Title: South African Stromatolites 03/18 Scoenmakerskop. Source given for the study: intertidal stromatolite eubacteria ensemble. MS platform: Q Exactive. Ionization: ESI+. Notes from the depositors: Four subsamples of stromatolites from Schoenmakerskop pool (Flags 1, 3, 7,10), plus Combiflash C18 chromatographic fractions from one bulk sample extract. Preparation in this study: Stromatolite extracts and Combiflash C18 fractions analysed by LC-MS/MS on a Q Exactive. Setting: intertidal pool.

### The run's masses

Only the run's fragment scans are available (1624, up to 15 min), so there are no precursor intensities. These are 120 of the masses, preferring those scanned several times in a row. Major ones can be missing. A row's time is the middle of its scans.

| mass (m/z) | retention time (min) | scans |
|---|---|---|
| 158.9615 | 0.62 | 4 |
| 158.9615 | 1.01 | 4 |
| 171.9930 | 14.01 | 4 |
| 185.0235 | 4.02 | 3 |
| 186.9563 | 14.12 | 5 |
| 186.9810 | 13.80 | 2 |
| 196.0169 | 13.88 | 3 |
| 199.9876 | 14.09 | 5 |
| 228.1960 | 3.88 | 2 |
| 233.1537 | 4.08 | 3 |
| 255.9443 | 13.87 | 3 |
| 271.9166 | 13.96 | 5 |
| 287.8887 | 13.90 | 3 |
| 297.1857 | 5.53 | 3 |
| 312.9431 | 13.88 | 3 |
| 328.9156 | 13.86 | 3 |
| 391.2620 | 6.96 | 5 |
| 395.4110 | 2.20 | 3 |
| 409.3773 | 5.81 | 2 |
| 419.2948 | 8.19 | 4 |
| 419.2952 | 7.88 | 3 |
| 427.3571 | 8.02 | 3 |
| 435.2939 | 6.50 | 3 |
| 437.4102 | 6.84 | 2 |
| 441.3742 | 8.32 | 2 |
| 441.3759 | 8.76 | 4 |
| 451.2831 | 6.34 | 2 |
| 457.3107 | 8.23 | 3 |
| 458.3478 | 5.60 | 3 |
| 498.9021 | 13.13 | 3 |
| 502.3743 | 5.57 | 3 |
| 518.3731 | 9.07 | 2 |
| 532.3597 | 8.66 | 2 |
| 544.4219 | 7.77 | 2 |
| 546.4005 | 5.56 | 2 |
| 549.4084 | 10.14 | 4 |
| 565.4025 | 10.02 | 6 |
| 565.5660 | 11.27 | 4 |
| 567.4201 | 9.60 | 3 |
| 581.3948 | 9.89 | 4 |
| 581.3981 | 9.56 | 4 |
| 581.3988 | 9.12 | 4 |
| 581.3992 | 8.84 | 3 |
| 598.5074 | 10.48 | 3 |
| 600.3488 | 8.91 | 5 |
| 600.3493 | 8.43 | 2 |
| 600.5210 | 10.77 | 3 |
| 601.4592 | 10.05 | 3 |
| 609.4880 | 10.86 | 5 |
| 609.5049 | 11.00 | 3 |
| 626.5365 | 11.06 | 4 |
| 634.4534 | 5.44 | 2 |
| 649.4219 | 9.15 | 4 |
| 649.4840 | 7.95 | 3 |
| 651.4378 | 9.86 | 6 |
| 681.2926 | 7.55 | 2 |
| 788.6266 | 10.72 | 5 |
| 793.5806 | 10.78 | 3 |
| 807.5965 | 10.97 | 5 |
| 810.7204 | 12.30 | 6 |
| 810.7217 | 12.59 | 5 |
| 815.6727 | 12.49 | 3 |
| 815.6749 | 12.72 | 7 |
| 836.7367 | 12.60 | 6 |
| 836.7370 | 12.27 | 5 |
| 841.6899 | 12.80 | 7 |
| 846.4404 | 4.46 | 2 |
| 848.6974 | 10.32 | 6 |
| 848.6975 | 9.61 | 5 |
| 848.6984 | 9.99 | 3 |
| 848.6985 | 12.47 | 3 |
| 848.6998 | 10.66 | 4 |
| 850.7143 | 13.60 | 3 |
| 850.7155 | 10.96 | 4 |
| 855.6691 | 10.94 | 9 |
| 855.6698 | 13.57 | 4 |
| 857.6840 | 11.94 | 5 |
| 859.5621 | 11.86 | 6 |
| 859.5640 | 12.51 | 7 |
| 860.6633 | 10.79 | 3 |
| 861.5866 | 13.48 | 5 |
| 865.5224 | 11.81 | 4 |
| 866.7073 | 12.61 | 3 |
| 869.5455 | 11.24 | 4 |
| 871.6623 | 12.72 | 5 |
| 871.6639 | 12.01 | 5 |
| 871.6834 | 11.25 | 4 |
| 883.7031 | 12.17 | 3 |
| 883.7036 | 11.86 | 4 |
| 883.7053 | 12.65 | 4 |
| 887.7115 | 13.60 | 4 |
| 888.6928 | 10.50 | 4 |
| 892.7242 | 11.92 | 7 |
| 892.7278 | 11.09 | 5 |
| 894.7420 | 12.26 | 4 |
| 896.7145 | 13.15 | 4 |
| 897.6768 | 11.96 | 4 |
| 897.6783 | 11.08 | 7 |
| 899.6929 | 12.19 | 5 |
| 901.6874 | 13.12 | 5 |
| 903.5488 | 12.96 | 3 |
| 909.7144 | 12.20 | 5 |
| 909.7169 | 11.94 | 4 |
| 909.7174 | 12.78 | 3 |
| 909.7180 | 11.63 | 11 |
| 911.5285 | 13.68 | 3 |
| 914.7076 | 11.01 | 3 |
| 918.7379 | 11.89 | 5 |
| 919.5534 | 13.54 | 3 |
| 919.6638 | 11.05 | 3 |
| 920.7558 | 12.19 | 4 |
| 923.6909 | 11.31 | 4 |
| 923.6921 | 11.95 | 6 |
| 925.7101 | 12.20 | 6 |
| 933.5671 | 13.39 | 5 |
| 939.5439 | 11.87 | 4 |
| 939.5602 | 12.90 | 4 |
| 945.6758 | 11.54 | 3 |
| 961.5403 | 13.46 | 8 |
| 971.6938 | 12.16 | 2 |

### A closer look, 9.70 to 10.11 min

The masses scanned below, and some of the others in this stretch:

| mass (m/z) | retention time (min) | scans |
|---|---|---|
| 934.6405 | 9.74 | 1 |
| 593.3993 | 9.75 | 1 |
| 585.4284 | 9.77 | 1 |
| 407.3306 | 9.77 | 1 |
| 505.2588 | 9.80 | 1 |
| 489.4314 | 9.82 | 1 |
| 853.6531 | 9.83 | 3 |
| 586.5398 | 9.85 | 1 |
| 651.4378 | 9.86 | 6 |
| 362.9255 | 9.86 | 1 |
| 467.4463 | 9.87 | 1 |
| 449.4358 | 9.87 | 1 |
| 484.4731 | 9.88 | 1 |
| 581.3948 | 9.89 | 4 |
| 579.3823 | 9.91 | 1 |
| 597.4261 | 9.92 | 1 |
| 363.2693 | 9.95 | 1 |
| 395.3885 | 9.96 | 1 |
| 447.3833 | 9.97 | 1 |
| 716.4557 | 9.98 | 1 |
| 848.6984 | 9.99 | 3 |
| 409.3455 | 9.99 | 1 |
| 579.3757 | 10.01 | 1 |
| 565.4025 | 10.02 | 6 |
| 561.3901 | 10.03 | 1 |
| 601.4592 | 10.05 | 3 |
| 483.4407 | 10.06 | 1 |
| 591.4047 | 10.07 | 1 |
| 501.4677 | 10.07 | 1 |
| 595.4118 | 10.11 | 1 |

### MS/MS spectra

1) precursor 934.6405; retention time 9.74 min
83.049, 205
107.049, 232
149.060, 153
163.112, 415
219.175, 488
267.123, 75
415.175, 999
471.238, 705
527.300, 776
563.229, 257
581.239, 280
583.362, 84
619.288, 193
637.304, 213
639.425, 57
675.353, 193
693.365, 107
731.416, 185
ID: Likely CC(C)(C)c1cc(CCC(=O)OCC(CO)(COC(=O)CCc2cc(C(C)(C)C)c(O)c(C(C)(C)C)c2)COC(=O)CCc2cc(C(C)(C)C)c(O)c(C(C)(C)C)c2)cc(C(C)(C)C)c1O (C56H84O10, [M+NH4]+). Confidence 0.74.
Fragment ions: 693.365: C40H53O10+ | 639.425: C39H59O7+ | 637.304: C36H45O10+ | 583.362: C35H51O7+ | 581.239: C32H37O10+ | 527.300: C31H43O7+ | 471.238: C27H35O7+ | 415.175: C23H27O7+ | 267.123: C14H19O5+ | 219.175: C15H23O+ from *Cc1cc(C(C)(C)C)c(O)c(C(C)(C)C)c1 | 163.112: C11H15O+ | 149.060: C9H9O2+ | 107.049: C7H7O+ hydroxybenzyl | 83.049: C5H7O+
Candidates for C56H84O10 [M+NH4]+, with the chance of each: CC(C)(C)c1cc(CCC(=O)OCC(CO)(COC(=O)CCc2cc(C(C)(C)C)c(O)c(C(C)(C)C)c2)COC(=O)CCc2cc(C(C)(C)C)c(O)c(C(C)(C)C)c2)cc(C(C)(C)C)c1O (74%) | none of these (26%)

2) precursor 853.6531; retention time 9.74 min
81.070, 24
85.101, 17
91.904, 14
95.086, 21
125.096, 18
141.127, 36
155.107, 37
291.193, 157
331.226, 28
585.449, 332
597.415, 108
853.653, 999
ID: Ion formula probably C51H90NaO8+.
Fragment ions: 853.653: C51H90NaO8+ (precursor) | 597.415: C35H58NaO6+ | 585.449: C35H62NaO5+ | 331.226: C19H32NaO3+ | 291.193: C16H28NaO3+ | 155.107: C9H15O2+ | 141.127: C9H17O+ | 125.096: C8H13O+ | 95.086: C7H11+ | 85.101: C6H13+ | 81.070: C6H9+

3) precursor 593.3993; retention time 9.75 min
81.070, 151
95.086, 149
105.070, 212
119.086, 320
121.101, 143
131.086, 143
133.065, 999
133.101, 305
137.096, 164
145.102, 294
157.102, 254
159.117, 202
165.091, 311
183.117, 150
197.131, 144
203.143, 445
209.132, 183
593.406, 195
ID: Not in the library, but it fragments like Canthaxanthin (Euglenanone) (CC(C=CC=C(C)C=CC1=C(C)C(=O)CCC1(C)C)=CC=CC=C(C)C=CC=C(C)C=CC1=C(C)C(=O)CCC1(C)C) offset by +27.9949 = +CO. Ion C41H53O3+, neutral C41H52O3. Treat the relationship as a lead only.
Fragment ions: 593.406: C41H53O3+ (precursor) | 209.132: C16H17+ | 203.143: C14H19O+ | 183.117: C14H15+ | 165.091: C10H13O2+ | 159.117: C12H15+ | 157.102: C12H13+ | 145.102: C11H13+ | 137.096: C9H13O+ | 133.101: C10H13+ | 133.065: C9H9O+ | 131.086: C10H11+ | 121.101: C9H13+ | 119.086: C9H11+ | 105.070: C8H9+ | 95.086: C7H11+ | 81.070: C6H9+

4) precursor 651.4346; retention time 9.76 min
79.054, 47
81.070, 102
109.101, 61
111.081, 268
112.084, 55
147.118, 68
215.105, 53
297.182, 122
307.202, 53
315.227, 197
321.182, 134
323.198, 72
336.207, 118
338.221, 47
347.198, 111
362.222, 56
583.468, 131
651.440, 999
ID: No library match. No formula scored well. Fragments with one fitting formula: 111.081 C7H11O+, 109.101 C8H13+, 81.070 C6H9+, 79.054 C6H7+.

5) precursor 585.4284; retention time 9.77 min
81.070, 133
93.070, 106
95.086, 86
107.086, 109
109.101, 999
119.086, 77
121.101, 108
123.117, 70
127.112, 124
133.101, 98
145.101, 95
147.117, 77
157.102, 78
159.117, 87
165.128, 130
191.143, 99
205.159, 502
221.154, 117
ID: Ion formula C40H57O3+; adduct and structure open. Confidence 0.99. Likely class: Prenol lipids.
Fragment ions: 221.154: C14H21O2+ | 205.159: C14H21O+ | 191.143: C13H19O+ | 165.128: C11H17O+ | 159.117: C12H15+ | 157.102: C12H13+ | 147.117: C11H15+ | 145.101: C11H13+ | 133.101: C10H13+ | 127.112: C8H15O+ | 123.117: C9H15+ | 121.101: C9H13+ | 119.086: C9H11+ | 109.101: C8H13+ | 107.086: C8H11+ | 95.086: C7H11+ | 93.070: C7H9+ | 81.070: C6H9+

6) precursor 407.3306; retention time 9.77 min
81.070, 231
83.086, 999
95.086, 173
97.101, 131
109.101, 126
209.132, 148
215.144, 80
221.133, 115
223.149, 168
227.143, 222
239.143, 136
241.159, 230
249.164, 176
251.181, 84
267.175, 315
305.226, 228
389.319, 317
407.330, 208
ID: Ion formula C29H43O+; adduct and structure open. Confidence 1.00. Likely class: Steroids and steroid derivatives.
Fragment ions: 407.330: C29H43O+ (precursor) | 305.226: C23H29+ | 267.175: C19H23O+ | 249.164: C19H21+ | 241.159: C17H21O+ | 239.143: C17H19O+ | 227.143: C16H19O+ | 223.149: C17H19+ | 221.133: C17H17+ | 215.144: C15H19O+ | 209.132: C16H17+ | 109.101: C8H13+ | 97.101: C7H13+ | 95.086: C7H11+ | 83.086: C6H11+ | 81.070: C6H9+

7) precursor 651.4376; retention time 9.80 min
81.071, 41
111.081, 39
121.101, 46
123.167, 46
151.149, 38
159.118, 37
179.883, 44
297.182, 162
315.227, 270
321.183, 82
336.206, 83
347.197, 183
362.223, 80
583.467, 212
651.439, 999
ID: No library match. No formula scored well. Fragments with one fitting formula: 151.149 C11H19+, 121.101 C9H13+, 111.081 C7H11O+, 81.071 C6H9+.

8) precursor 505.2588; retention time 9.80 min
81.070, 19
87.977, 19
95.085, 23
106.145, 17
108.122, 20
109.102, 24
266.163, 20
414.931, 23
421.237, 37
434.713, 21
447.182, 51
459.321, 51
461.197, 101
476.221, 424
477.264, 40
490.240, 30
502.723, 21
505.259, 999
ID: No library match. Ranked ion formulas (unconfirmed): C31H37O6+ 0.68. Assuming C31H37O6+: fragment formulas: 477.264 C30H37O5+, 461.197 C28H29O6+, 447.182 C27H27O6+, 421.237 C27H33O4+, 109.102 C8H13+, 95.085 C7H11+, 81.070 C6H9+.

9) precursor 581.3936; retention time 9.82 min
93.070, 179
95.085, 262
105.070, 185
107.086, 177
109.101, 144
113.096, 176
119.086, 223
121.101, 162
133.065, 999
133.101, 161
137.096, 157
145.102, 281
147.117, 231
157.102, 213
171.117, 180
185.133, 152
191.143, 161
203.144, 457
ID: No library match. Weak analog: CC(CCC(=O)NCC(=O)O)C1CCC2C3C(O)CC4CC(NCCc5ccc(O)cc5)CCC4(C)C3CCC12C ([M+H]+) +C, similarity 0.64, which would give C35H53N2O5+. No formula scored well. Fragments with one fitting formula: 171.117 C13H15+, 157.102 C12H13+, 147.117 C11H15+, 145.102 C11H13+, 137.096 C9H13O+, 133.101 C10H13+, 121.101 C9H13+, 119.086 C9H11+, 113.096 C7H13O+, 109.101 C8H13+, 107.086 C8H11+, 105.070 C8H9+, 95.085 C7H11+, 93.070 C7H9+.

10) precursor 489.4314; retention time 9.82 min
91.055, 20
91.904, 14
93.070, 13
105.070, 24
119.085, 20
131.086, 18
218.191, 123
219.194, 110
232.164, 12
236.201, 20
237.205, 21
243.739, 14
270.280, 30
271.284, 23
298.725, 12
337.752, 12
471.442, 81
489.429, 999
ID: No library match. No formula scored well. Fragments with one fitting formula: 131.086 C10H11+, 119.085 C9H11+, 105.070 C8H9+, 93.070 C7H9+, 91.055 C7H7+. Possible markers: 91.055 (benzyl or tropylium).

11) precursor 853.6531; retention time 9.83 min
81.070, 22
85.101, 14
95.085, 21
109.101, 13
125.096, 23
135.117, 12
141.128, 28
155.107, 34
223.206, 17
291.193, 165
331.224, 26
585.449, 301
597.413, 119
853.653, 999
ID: Ion formula probably C51H90NaO8+.
Fragment ions: 853.653: C51H90NaO8+ (precursor) | 597.413: C35H58NaO6+ | 585.449: C35H62NaO5+ | 331.224: C19H32NaO3+ | 291.193: C16H28NaO3+ | 223.206: C15H27O+ | 155.107: C9H15O2+ | 141.128: C9H17O+ | 135.117: C10H15+ | 125.096: C8H13O+ | 109.101: C8H13+ | 95.085: C7H11+ | 85.101: C6H13+ | 81.070: C6H9+

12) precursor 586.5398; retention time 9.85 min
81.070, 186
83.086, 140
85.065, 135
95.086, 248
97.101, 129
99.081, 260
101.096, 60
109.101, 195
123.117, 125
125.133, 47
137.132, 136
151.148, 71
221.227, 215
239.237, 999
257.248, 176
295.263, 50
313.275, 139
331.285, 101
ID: Ion formula probably C35H72NO5+.
Fragment ions: 331.285: C19H39O4+ | 313.275: C19H37O3+ | 295.263: C19H35O2+ | 257.248: C16H33O2+ | 239.237: C16H31O+ | 221.227: C16H29+ | 151.148: C11H19+ | 137.132: C10H17+ | 125.133: C9H17+ | 123.117: C9H15+ | 109.101: C8H13+ | 101.096: C6H13O+ | 99.081: C6H11O+ | 97.101: C7H13+ | 95.086: C7H11+ | 85.065: C5H9O+ | 83.086: C6H11+ | 81.070: C6H9+

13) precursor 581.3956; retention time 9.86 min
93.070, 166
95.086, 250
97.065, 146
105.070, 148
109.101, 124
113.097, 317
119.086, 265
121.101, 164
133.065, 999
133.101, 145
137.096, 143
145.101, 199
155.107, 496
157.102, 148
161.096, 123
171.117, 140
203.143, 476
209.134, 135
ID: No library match. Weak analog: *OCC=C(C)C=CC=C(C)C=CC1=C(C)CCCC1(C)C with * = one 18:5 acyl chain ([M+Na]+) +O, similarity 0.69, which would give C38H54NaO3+. No formula scored well. Fragments with one fitting formula: 171.117 C13H15+, 157.102 C12H13+, 155.107 C9H15O2+, 145.101 C11H13+, 137.096 C9H13O+, 133.101 C10H13+, 121.101 C9H13+, 119.086 C9H11+, 113.097 C7H13O+, 109.101 C8H13+, 105.070 C8H9+, 97.065 C6H9O+, 95.086 C7H11+, 93.070 C7H9+.

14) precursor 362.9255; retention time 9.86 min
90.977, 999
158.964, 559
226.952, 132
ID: Reads as salt cluster ion. Confidence 0.94.

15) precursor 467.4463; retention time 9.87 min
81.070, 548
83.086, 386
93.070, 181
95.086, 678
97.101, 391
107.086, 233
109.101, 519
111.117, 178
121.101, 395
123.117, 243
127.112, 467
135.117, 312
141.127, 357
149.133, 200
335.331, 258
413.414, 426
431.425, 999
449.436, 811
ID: Ion C30H59O3+, likely [M+H]+ of C30H58O3; structure open. Confidence 0.78. Likely class: Fatty Acyls.
Fragment ions: 449.436: C30H57O2+ | 431.425: C30H55O+ | 413.414: C30H53+ | 335.331: C23H43O+ | 149.133: C11H17+ | 141.127: C9H17O+ | 135.117: C10H15+ | 127.112: C8H15O+ | 123.117: C9H15+ | 121.101: C9H13+ | 111.117: C8H15+ | 109.101: C8H13+ | 107.086: C8H11+ | 97.101: C7H13+ | 95.086: C7H11+ | 93.070: C7H9+ | 83.086: C6H11+ | 81.070: C6H9+

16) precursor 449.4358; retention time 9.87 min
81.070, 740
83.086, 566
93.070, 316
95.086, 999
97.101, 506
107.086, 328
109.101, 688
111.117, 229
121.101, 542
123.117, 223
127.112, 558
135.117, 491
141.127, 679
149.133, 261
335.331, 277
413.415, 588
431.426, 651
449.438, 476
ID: Comes out with scan 15, and the two masses fit one molecule, C30H58O3, as [M+H]+ there and [M+H-H2O]+ here. The ion is then C30H57O2+.
Fragment ions: 449.438: C30H57O2+ (precursor) | 431.426: C30H55O+ | 413.415: C30H53+ | 335.331: C23H43O+ | 149.133: C11H17+ | 141.127: C9H17O+ | 135.117: C10H15+ | 127.112: C8H15O+ | 123.117: C9H15+ | 121.101: C9H13+ | 111.117: C8H15+ | 109.101: C8H13+ | 107.086: C8H11+ | 97.101: C7H13+ | 95.086: C7H11+ | 93.070: C7H9+ | 83.086: C6H11+ | 81.070: C6H9+

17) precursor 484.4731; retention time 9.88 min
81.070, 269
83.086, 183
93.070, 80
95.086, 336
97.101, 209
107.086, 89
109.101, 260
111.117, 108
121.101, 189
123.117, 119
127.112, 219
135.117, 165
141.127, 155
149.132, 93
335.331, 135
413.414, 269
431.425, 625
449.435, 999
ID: Elutes with scan 15, and the two masses fit one molecule, C30H58O3, as [M+H]+ there and [M+NH4]+ here. That would make the ion C30H62NO3+.
Fragment ions: 449.435: C30H57O2+ | 431.425: C30H55O+ | 413.414: C30H53+ | 149.132: C11H17+ | 141.127: C9H17O+ | 135.117: C10H15+ | 127.112: C8H15O+ | 123.117: C9H15+ | 121.101: C9H13+ | 111.117: C8H15+ | 109.101: C8H13+ | 107.086: C8H11+ | 97.101: C7H13+ | 95.086: C7H11+ | 93.070: C7H9+ | 83.086: C6H11+ | 81.070: C6H9+

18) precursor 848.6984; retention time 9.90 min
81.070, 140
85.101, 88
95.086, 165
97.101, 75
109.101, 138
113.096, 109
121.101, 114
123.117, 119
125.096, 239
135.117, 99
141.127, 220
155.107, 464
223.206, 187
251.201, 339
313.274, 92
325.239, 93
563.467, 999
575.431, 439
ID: Ion formula probably C51H94NO8+.
Fragment ions: 575.431: C35H59O6+ | 563.467: C35H63O5+ | 325.239: C19H33O4+ | 313.274: C19H37O3+ | 251.201: C16H27O2+ | 223.206: C15H27O+ | 155.107: C9H15O2+ | 141.127: C9H17O+ | 135.117: C10H15+ | 125.096: C8H13O+ | 123.117: C9H15+ | 121.101: C9H13+ | 113.096: C7H13O+ | 109.101: C8H13+ | 97.101: C7H13+ | 95.086: C7H11+ | 85.101: C6H13+ | 81.070: C6H9+

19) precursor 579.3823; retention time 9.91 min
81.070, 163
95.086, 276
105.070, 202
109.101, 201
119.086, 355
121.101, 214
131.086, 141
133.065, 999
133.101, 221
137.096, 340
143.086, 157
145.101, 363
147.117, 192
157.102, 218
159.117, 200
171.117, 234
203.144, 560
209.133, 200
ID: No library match. Ranked ion formulas (unconfirmed): C33H56O6P+ 0.30; C40H51O3+ 0.08. Fragments with one fitting formula: 171.117 C13H15+, 159.117 C12H15+, 157.102 C12H13+, 147.117 C11H15+, 145.101 C11H13+, 143.086 C11H11+, 137.096 C9H13O+, 133.101 C10H13+, 131.086 C10H11+, 121.101 C9H13+, 119.086 C9H11+, 109.101 C8H13+, 105.070 C8H9+, 95.086 C7H11+, 81.070 C6H9+.

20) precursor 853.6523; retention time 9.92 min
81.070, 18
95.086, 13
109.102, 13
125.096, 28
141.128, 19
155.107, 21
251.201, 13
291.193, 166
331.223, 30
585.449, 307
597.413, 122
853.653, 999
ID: Ion formula probably C51H90NaO8+.
Fragment ions: 853.653: C51H90NaO8+ (precursor) | 597.413: C35H58NaO6+ | 585.449: C35H62NaO5+ | 291.193: C16H28NaO3+ | 251.201: C16H27O2+ | 155.107: C9H15O2+ | 141.128: C9H17O+ | 125.096: C8H13O+ | 109.102: C8H13+ | 95.086: C7H11+ | 81.070: C6H9+

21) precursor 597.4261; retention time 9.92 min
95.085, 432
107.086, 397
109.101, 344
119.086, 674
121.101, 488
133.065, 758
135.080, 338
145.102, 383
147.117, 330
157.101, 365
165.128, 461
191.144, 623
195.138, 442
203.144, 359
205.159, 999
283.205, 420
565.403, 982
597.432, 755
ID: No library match. No formula scored well. Fragments with one fitting formula: 165.128 C11H17O+, 157.101 C12H13+, 147.117 C11H15+, 145.102 C11H13+, 135.080 C9H11O+, 121.101 C9H13+, 119.086 C9H11+, 109.101 C8H13+, 107.086 C8H11+, 95.085 C7H11+.

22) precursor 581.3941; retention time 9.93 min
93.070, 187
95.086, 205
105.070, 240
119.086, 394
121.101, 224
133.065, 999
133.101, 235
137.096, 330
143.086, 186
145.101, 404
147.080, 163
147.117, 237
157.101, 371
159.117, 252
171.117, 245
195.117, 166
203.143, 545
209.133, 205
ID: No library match. No formula scored well. Fragments with one fitting formula: 171.117 C13H15+, 159.117 C12H15+, 157.101 C12H13+, 147.117 C11H15+, 145.101 C11H13+, 143.086 C11H11+, 137.096 C9H13O+, 133.101 C10H13+, 121.101 C9H13+, 119.086 C9H11+, 105.070 C8H9+, 95.086 C7H11+, 93.070 C7H9+.

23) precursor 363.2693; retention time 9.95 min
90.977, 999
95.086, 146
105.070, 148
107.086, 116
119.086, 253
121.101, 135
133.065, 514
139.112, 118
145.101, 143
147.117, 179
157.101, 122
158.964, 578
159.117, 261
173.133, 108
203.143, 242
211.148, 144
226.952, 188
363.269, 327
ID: Ion C26H35O+, likely [M+H]+ of C26H34O; structure open. A better scan would help confirm this. Confidence 0.72.
Fragment ions: 363.269: C26H35O+ (precursor) | 211.148: C16H19+ | 203.143: C14H19O+ | 173.133: C13H17+ | 159.117: C12H15+ | 157.101: C12H13+ | 147.117: C11H15+ | 145.101: C11H13+ | 139.112: C9H15O+ | 133.065: C9H9O+ | 121.101: C9H13+ | 119.086: C9H11+ | 107.086: C8H11+ | 105.070: C8H9+ | 95.086: C7H11+
Candidates, with the chance of each: C=CC(C)=CC=CC=C(C)C=CC=C(C)C=CC1=C(C)C(=O)CCC1(C)C as [M+H]+ (in silico) (12%) | C=CC(C)=CC=CC=C(C)C=CC=C(C)C=CC12OC1(C)CC(O)CC2(C)C as [M+H-H2O]+ (3%) | none of these (85%)

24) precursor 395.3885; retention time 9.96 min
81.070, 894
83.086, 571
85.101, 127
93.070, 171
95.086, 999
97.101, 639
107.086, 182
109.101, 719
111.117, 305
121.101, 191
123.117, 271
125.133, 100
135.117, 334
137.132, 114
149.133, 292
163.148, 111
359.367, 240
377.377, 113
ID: Ion formula C26H51O2+; adduct and structure open. Confidence 1.00.
Fragment ions: 359.367: C26H47+ | 163.148: C12H19+ | 149.133: C11H17+ | 137.132: C10H17+ | 135.117: C10H15+ | 125.133: C9H17+ | 123.117: C9H15+ | 121.101: C9H13+ | 111.117: C8H15+ | 109.101: C8H13+ | 107.086: C8H11+ | 97.101: C7H13+ | 95.086: C7H11+ | 93.070: C7H9+ | 85.101: C6H13+ | 83.086: C6H11+ | 81.070: C6H9+

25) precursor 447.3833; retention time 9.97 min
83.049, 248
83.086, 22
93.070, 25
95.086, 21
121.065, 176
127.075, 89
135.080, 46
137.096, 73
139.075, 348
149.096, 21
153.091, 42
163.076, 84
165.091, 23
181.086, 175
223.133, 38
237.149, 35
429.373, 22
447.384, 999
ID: Ion formula C29H51O3+; adduct and structure open. Confidence 1.00.
Fragment ions: 447.384: C29H51O3+ (precursor) | 429.373: C29H49O2+ | 237.149: C14H21O3+ | 223.133: C13H19O3+ | 181.086: C10H13O3+ | 165.091: C10H13O2+ | 163.076: C10H11O2+ | 153.091: C9H13O2+ | 149.096: C10H13O+ | 139.075: C8H11O2+ | 137.096: C9H13O+ | 135.080: C9H11O+ | 127.075: C7H11O2+ | 121.065: C8H9O+ | 95.086: C7H11+ | 93.070: C7H9+ | 83.086: C6H11+ | 83.049: C5H7O+

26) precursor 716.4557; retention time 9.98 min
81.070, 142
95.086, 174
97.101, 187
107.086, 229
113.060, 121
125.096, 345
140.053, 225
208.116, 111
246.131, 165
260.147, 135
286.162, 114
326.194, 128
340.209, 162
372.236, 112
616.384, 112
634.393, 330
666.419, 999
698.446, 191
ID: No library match. Ranked ion formulas (unconfirmed): C41H66NO7S+ 0.22. Neutral losses: H2O to 698.446. Fragments with one fitting formula: 125.096 C8H13O+, 113.060 C6H9O2+, 107.086 C8H11+, 97.101 C7H13+, 95.086 C7H11+, 81.070 C6H9+.

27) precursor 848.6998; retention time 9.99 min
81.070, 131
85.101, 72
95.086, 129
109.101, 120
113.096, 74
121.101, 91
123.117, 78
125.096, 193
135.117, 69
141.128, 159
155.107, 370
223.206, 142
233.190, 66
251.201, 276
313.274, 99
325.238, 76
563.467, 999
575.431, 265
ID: Ion formula probably C51H94NO8+.
Fragment ions: 575.431: C35H59O6+ | 563.467: C35H63O5+ | 325.238: C19H33O4+ | 313.274: C19H37O3+ | 251.201: C16H27O2+ | 233.190: C16H25O+ | 223.206: C15H27O+ | 155.107: C9H15O2+ | 141.128: C9H17O+ | 135.117: C10H15+ | 125.096: C8H13O+ | 123.117: C9H15+ | 121.101: C9H13+ | 113.096: C7H13O+ | 109.101: C8H13+ | 95.086: C7H11+ | 85.101: C6H13+ | 81.070: C6H9+

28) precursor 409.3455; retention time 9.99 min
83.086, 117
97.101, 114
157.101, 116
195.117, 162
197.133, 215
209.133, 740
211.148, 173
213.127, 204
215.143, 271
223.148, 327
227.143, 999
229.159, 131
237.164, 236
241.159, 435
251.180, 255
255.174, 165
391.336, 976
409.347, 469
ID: Ion formula C29H45O+; adduct and structure open. Confidence 1.00. Likely class: Steroids and steroid derivatives.
Fragment ions: 409.347: C29H45O+ (precursor) | 391.336: C29H43+ | 255.174: C18H23O+ | 251.180: C19H23+ | 241.159: C17H21O+ | 237.164: C18H21+ | 229.159: C16H21O+ | 227.143: C16H19O+ | 223.148: C17H19+ | 215.143: C15H19O+ | 213.127: C15H17O+ | 211.148: C16H19+ | 209.133: C16H17+ | 197.133: C15H17+ | 195.117: C15H15+ | 157.101: C12H13+ | 97.101: C7H13+ | 83.086: C6H11+

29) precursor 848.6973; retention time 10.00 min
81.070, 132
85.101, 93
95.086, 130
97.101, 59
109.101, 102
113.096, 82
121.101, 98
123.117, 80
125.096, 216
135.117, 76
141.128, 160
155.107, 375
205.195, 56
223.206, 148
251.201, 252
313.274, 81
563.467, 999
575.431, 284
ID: Ion formula probably C51H94NO8+.
Fragment ions: 575.431: C35H59O6+ | 563.467: C35H63O5+ | 313.274: C19H37O3+ | 251.201: C16H27O2+ | 223.206: C15H27O+ | 205.195: C15H25+ | 155.107: C9H15O2+ | 141.128: C9H17O+ | 135.117: C10H15+ | 125.096: C8H13O+ | 123.117: C9H15+ | 121.101: C9H13+ | 113.096: C7H13O+ | 109.101: C8H13+ | 97.101: C7H13+ | 95.086: C7H11+ | 85.101: C6H13+ | 81.070: C6H9+

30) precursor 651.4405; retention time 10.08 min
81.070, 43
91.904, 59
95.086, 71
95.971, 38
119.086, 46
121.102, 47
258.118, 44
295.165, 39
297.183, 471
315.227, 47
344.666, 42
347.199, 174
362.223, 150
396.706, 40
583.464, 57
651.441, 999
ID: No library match. No formula scored well. Fragments with one fitting formula: 119.086 C9H11+, 95.086 C7H11+, 81.070 C6H9+.

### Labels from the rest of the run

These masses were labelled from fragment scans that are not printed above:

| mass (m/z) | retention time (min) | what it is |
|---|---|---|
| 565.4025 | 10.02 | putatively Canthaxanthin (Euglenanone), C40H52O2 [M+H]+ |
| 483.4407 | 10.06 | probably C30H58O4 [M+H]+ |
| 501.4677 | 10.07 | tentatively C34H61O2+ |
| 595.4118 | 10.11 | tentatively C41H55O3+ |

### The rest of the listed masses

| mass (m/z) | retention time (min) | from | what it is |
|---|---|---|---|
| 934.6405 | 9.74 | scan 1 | likely CC(C)(C)c1cc(CCC(=O)OCC(CO)(COC(=O)CCc2cc(C(C)(C)C)c(O)c(C(C)(C)C)c2)COC(=O)CCc2cc(C(C)(C)C)c(O)c(C(C)(C)C)c2)cc(C(C)(C)C)c1O, C56H84O10 [M+NH4]+, usually a lab contaminant |
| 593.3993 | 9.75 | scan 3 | C41H53O3+ |
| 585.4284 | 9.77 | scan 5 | C40H57O3+ |
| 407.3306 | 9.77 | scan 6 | C29H43O+ |
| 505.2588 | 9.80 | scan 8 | unknown |
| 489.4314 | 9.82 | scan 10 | unknown |
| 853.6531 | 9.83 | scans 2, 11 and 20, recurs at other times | tentatively C51H90NaO8+ (perhaps background, or a peak's tail) |
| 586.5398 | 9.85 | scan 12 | tentatively C35H72NO5+ |
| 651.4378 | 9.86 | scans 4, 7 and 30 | unknown |
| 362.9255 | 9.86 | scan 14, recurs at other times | probably a salt cluster ion (perhaps background, or a peak's tail) |
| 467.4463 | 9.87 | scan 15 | probably C30H58O3 [M+H]+ |
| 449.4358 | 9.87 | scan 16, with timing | probably [M+H-H2O]+ of the molecule that gives 467.4463 (C30H58O3) |
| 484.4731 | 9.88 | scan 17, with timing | probably [M+NH4]+ of the molecule that gives 467.4463 (C30H58O3) |
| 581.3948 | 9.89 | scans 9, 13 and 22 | unknown |
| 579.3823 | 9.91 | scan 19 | unknown |
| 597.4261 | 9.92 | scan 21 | unknown |
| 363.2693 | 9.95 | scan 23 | probably C26H34O [M+H]+ |
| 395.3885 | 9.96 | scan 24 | C26H51O2+ |
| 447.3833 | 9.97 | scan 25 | C29H51O3+ |
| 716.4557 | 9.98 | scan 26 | unknown |
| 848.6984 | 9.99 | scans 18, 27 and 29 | tentatively C51H94NO8+ |
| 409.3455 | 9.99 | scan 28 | C29H45O+ |
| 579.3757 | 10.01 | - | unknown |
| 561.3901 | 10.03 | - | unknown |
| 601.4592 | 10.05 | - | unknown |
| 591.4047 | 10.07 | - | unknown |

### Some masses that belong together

- At 9.87 min, 3 masses probably come from one molecule, C30H58O3: 467.4463 [M+H]+, 484.4731 [M+NH4]+ and 449.4358 [M+H-H2O]+.